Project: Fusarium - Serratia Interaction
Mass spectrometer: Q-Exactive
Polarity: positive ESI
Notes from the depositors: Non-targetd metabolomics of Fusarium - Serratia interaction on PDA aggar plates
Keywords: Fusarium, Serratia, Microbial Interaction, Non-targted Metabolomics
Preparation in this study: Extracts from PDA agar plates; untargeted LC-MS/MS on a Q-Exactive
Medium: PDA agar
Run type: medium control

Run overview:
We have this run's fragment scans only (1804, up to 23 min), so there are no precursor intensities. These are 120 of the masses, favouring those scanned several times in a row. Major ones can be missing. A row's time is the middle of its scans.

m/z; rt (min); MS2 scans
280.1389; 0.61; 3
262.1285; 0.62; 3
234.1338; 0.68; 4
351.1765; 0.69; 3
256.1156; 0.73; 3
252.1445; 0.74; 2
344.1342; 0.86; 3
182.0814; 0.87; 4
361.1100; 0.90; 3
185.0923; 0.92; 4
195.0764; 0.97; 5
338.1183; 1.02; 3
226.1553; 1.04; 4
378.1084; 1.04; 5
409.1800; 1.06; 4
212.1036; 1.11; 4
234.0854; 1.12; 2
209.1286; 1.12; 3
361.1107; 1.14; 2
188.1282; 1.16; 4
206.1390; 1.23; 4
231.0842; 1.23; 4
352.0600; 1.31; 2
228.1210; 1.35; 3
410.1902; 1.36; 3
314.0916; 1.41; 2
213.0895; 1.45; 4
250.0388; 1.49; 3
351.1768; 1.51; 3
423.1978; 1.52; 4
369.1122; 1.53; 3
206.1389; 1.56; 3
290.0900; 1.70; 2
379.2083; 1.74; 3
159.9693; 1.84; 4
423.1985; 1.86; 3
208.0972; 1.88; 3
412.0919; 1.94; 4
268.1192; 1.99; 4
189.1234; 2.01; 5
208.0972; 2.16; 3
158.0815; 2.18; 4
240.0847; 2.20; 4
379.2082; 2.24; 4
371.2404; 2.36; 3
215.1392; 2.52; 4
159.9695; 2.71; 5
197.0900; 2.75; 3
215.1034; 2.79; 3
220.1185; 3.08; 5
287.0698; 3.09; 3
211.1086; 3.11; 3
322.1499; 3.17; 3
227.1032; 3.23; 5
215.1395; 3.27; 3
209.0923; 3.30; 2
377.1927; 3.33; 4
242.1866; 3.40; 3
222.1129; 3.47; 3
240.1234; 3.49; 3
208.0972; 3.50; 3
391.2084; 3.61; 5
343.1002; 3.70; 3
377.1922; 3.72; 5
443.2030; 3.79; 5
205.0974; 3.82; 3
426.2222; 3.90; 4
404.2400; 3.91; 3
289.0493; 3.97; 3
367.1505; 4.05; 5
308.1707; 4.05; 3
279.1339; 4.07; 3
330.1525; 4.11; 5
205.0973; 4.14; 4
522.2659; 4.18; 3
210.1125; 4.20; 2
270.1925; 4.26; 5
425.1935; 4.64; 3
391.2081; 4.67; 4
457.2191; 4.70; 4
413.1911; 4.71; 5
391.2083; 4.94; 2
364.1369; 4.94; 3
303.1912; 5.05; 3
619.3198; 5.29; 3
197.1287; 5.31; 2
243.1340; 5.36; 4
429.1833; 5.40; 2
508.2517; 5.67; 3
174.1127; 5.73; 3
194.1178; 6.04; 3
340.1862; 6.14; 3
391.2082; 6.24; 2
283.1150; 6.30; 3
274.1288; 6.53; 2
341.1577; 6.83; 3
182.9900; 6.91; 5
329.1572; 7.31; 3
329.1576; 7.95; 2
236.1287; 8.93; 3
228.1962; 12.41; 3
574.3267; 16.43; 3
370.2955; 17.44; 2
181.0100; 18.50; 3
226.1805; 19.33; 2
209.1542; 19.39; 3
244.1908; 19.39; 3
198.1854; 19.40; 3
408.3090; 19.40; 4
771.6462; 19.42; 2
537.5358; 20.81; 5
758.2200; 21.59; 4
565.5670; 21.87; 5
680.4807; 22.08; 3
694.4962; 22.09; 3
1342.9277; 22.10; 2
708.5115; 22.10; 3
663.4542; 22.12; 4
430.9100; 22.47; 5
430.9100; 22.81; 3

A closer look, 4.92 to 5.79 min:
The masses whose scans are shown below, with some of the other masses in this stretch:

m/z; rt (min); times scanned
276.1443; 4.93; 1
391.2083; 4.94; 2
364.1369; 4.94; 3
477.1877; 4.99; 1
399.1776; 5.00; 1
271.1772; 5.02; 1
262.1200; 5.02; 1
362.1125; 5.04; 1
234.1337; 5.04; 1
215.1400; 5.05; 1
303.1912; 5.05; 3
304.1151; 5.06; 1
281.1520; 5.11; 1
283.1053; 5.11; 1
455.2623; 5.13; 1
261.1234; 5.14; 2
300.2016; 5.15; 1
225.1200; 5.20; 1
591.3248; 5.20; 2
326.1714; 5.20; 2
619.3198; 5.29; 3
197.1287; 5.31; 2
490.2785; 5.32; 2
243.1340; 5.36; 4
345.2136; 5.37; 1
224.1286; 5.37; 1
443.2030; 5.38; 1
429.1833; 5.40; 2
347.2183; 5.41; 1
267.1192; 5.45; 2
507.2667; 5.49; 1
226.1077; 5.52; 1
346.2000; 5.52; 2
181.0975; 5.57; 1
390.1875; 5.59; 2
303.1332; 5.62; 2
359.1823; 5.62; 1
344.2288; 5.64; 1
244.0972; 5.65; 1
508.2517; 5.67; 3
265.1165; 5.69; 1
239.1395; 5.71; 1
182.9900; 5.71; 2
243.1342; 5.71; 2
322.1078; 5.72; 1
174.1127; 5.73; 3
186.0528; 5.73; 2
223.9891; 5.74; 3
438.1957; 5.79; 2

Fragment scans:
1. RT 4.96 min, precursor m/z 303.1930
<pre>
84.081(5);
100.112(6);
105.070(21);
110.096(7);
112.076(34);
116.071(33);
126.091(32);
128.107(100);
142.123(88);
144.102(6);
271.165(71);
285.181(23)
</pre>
Ion C14H27N2O5+, likely [M+H]+ of C14H26N2O5; structure open.
Fragment ions:
- 285.181 C14H25N2O4+
- 271.165 C13H23N2O4+
- 144.102 C7H14NO2+
- 142.123 C8H16NO+
- 128.107 C7H14NO+
- 126.091 C7H12NO+
- 116.071 C5H10NO2+
- 112.076 C6H10NO+
- 110.096 C7H12N+
- 105.070 C8H9+
- 100.112 C6H14N+
- 84.081 C5H10N+

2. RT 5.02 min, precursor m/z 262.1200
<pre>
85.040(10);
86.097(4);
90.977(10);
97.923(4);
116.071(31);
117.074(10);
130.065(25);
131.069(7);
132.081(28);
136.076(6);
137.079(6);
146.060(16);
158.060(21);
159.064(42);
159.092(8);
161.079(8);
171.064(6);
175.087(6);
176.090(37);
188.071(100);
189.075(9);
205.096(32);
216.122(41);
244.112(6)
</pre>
Fragments with one fitting formula: 159.092 C10H11N2+, 136.076 C8H10NO+, 132.081 C9H10N+, 130.065 C9H8N+, 116.071 C5H10NO2+, 85.040 C3H5N2O+. Often a marker: 130.065 (indole methylene); isomers are possible. No formula scored well. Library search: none.

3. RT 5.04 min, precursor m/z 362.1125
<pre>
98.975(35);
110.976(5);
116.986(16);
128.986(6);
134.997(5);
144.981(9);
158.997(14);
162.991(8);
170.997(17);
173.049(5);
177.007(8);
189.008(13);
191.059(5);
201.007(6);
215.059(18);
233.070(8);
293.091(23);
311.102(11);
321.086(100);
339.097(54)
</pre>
Reads as metal adduct ion.

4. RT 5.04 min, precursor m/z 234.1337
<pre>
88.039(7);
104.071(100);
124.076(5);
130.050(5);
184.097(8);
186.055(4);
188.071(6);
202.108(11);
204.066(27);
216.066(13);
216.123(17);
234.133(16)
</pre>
Tentatively Methyl pantothenate, COC(=O)CCNC(=O)C(O)C(C)(C)CO (C10H19NO5, [M+H]+). Likely class: Carboxylic acids and derivatives.
Fragment ions:
- 234.133 C10H20NO5+ precursor
- 216.123 C10H18NO4+
- 202.108 C9H16NO4+
- 184.097 C9H14NO3+
- 130.050 C5H8NO3+
- 124.076 C7H10NO+
- 104.071 C4H10NO2+
- 88.039 C3H6NO2+
Candidates for C10H19NO5 [M+H]+, with the chance of each:
- Methyl pantothenate, COC(=O)CCNC(=O)C(O)C(C)(C)CO, p=0.61
- none of these, p=0.39

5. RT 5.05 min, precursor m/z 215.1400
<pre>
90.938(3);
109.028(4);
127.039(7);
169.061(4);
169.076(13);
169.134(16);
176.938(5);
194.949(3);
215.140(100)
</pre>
Mass differences fit CH2O2 to 169.134. Fragments with one fitting formula: 169.134 C9H17N2O+. No formula scored well. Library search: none.

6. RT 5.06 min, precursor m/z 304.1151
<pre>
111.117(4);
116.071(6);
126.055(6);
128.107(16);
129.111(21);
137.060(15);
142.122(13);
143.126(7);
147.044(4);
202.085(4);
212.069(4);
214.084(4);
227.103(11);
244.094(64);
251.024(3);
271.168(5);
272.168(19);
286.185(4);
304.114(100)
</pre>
Tentative composition C14H19NNaO5+. This ion alone may not settle the call.
Fragment ions:
- 304.114 C14H19NNaO5+ precursor
- 244.094 C12H15NNaO3+
- 214.084 C11H13NNaO2+
- 212.069 C11H11NNaO2+
- 202.085 C10H13NNaO2+
- 147.044 C9H7O2+
- 142.122 C8H16NO+
- 137.060 C8H9O2+
- 128.107 C7H14NO+
- 126.055 C6H8NO2+
- 116.071 C5H10NO2+
- 111.117 C8H15+

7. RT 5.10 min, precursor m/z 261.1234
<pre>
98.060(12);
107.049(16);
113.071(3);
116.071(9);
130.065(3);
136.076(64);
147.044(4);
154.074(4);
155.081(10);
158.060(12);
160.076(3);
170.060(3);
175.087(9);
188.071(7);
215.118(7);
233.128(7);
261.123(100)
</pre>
C14H16N2O3, [M+H]+: cyclo(tyrosyl-prolyl) or an isomer (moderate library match). c1(O)ccc(CC2N=C(O)C3CCCN3C2=O)cc1.
Fragment ions:
- 261.123 C14H17N2O3+ precursor
- 233.128 C13H17N2O2+
- 155.081 C7H11N2O2+
- 147.044 C9H7O2+
- 136.076 C8H10NO+
- 113.071 C5H9N2O+
- 107.049 C7H7O+
- 98.060 C5H8NO+

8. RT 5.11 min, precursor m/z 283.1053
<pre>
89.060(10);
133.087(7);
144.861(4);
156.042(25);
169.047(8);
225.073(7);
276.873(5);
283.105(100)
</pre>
Elutes with scan 7, and the two masses fit one molecule, C14H16N2O3, as [M+H]+ there and [M+Na]+ here. So this ion is probably C14H16N2NaO3+.
Fragment ions:
- 283.105 C14H16N2NaO3+ precursor
- 156.042 C8H7NNaO+
Candidates for C14H16N2O3 [M+Na]+, with the chance of each:
- cyclo(tyrosyl-prolyl), O=C1NC(Cc2ccc(O)cc2)C(=O)N2CCCC12, p=0.17
- none of these, p=0.83

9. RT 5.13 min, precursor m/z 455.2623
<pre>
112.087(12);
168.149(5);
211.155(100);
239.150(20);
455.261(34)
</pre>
Fragments with one fitting formula: 112.087 C5H10N3+. Tentative formulas, best first: C20H35N6O6+ 0.19. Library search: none.

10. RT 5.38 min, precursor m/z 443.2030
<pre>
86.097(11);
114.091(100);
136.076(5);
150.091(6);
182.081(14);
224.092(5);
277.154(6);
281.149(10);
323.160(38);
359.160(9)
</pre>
Ion C20H31N2O9+, likely [M+H]+ of C20H30N2O9; structure open. Likely class: Carboxylic acids and derivatives.
Fragment ions:
- 359.160 C19H23N2O5+
- 323.160 C16H23N2O5+
- 281.149 C14H21N2O4+
- 277.154 C15H21N2O3+
- 224.092 C11H14NO4+
- 182.081 C9H12NO3+
- 150.091 C9H12NO+
- 136.076 C8H10NO+
- 114.091 C6H12NO+
- 86.097 C5H12N+

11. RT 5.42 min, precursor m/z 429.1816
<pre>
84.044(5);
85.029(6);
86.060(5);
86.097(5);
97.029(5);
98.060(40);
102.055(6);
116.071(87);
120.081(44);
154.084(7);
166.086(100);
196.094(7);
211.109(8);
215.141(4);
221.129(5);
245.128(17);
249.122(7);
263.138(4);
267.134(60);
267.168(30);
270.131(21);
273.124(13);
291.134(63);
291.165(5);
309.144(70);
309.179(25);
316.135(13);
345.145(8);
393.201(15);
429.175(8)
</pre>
Fragments with one fitting formula: 120.081 C8H10N+, 116.071 C5H10NO2+, 102.055 C4H8NO2+, 98.060 C5H8NO+, 85.029 C4H5O2+, 84.044 C4H6NO+. Often a marker: 120.081 (phenylalanine immonium); isomers are possible. No formula scored well. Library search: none.

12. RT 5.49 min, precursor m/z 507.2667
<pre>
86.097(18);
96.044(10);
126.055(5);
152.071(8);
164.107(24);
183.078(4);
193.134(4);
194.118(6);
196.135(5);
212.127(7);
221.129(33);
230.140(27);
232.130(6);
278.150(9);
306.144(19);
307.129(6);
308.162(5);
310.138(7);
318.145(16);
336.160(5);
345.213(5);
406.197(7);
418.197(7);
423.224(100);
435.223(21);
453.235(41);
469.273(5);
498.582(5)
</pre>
Mass differences fit 3 H2O to 453.235. Fragments with one fitting formula: 164.107 C10H14NO+, 152.071 C8H10NO2+, 96.044 C5H6NO+, 86.097 C5H12N+. Often a marker: 86.097 (leucine or isoleucine immonium); isomers are possible. No formula scored well. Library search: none.

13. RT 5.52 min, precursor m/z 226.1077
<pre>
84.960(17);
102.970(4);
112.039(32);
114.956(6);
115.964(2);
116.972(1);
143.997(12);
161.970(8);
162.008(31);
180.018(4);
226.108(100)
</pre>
Composition C11H16NO4+; not identified further. This ion alone may not settle the call.

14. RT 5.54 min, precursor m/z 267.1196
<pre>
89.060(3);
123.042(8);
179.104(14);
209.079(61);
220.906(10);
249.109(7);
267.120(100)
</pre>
Ion C12H20NaO5+, likely [M+Na]+ of C12H20O5; structure open.
Fragment ions:
- 267.120 C12H20NaO5+ precursor
- 249.109 C12H18NaO4+
- 209.079 C9H14NaO4+
- 179.104 C9H16NaO2+
- 123.042 C5H8NaO2+
- 89.060 C4H9O2+

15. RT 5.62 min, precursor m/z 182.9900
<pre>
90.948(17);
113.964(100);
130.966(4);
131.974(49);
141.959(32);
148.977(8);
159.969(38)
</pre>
Reads as inorganic or metal-containing ion.

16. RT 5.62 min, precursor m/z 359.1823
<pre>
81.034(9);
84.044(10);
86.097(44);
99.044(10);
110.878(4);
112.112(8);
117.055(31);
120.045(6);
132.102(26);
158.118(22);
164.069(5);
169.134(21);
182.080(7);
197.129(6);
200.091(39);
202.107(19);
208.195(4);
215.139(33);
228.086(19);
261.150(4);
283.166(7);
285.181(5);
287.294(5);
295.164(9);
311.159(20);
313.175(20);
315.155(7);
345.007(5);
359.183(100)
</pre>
Mass differences fit C2H2O3 to 285.181, C6H10O5 to 197.129. Tentative formulas, best first: C16H27N2O7+ 0.81. If right, neutral C16H26N2O7, [M+H]+. Assuming C16H27N2O7+: fragment formulas: 315.155 C14H23N2O6+, 313.175 C15H25N2O5+, 295.164 C15H23N2O4+, 285.181 C14H25N2O4+, 283.166 C14H23N2O4+, 228.086 C10H14NO5+, 215.139 C10H19N2O3+, 202.107 C9H16NO4+, 200.091 C9H14NO4+, 197.129 C10H17N2O2+, 169.134 C9H17N2O+, 158.118 C8H16NO2+, 132.102 C6H14NO2+, 120.045 C7H6NO+, 117.055 C5H9O3+, 112.112 C7H14N+, 99.044 C5H7O2+, 86.097 C5H12N+, 84.044 C4H6NO+, 81.034 C5H5O+. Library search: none.

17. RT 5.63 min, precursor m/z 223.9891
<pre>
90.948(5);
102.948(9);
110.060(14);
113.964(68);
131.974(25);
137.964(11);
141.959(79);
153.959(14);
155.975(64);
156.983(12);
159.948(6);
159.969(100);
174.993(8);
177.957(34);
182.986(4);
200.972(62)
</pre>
Reads as inorganic or metal-containing ion.

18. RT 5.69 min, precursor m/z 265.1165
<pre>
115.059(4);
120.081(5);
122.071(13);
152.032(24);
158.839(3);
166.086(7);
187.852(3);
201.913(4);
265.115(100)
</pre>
Composition C11H18N2NaO4+; not identified further. This scan alone may not settle the call.
Fragment ions:
- 265.115 C11H18N2NaO4+ precursor
- 166.086 C9H12NO2+
- 152.032 C5H7NNaO3+
- 120.081 C8H10N+

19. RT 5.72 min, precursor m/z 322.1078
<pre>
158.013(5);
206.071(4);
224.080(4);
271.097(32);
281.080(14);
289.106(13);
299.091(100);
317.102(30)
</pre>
Reads as metal adduct ion.

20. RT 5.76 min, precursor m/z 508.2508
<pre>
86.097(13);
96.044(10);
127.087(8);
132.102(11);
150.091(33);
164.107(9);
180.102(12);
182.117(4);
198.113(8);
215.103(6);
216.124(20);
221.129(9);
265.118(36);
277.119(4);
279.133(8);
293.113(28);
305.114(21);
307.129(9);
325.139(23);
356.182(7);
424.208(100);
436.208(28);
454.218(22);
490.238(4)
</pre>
Mass differences fit 3 H2O to 454.218. Fragments with one fitting formula: 150.091 C9H12NO+, 132.102 C6H14NO2+, 127.087 C6H11N2O+, 96.044 C5H6NO+, 86.097 C5H12N+. No formula scored well. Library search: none.

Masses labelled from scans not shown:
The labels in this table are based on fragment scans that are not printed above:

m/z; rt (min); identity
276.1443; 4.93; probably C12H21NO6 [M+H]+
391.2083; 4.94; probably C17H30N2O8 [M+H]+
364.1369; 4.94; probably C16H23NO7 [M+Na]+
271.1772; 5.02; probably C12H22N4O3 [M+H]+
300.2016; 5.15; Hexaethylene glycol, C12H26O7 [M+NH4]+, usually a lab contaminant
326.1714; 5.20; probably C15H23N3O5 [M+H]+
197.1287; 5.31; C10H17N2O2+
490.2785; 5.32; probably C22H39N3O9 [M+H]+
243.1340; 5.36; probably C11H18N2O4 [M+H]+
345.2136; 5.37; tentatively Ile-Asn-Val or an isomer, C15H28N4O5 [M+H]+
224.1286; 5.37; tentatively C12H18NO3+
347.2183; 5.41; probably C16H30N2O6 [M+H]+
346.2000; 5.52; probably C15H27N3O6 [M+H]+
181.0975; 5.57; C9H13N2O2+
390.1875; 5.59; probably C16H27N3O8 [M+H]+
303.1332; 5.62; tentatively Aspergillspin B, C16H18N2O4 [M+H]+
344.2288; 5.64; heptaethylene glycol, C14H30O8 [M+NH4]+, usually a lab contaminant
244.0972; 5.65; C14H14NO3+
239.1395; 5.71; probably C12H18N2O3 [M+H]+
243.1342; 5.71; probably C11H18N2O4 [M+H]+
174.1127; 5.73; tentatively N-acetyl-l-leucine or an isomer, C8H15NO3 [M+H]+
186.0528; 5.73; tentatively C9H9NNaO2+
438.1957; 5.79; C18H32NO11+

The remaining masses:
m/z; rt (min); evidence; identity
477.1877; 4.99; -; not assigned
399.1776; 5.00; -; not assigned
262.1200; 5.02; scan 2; not assigned
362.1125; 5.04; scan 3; probably a metal adduct ion
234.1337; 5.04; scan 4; tentatively Methyl pantothenate, C10H19NO5 [M+H]+
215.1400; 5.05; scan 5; not assigned
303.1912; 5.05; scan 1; probably C14H26N2O5 [M+H]+
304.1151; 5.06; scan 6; tentatively C14H19NNaO5+
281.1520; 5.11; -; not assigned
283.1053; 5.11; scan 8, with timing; probably [M+Na]+ of the molecule that gives 261.1234 (tentatively cyclo(tyrosyl-prolyl) or an isomer)
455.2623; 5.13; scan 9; not assigned
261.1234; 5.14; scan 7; tentatively cyclo(tyrosyl-prolyl) or an isomer, C14H16N2O3 [M+H]+
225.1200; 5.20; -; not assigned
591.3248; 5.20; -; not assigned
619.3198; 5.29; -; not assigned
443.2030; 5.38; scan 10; probably C20H30N2O9 [M+H]+
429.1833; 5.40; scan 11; not assigned
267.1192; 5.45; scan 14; probably C12H20O5 [M+Na]+
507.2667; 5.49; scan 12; not assigned
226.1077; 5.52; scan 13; probably C11H16NO4+
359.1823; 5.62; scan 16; not assigned
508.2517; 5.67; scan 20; not assigned
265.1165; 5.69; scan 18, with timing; probably [M+Na]+ of the molecule that gives 243.1342 (C11H18N2O4)
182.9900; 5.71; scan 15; probably an inorganic or metal-containing ion
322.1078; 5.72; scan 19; probably a metal adduct ion
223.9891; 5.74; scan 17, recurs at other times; probably an inorganic or metal-containing ion (perhaps background, or a peak's tail)

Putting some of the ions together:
- At 5.14 min, 2 masses probably come from one molecule, tentatively cyclo(tyrosyl-prolyl) or an isomer (C14H16N2O3): 261.1234 [M+H]+ and 283.1053 [M+Na]+.
- At 5.71 min, 2 masses probably come from one molecule, C11H18N2O4: 243.1342 [M+H]+ and 265.1165 [M+Na]+.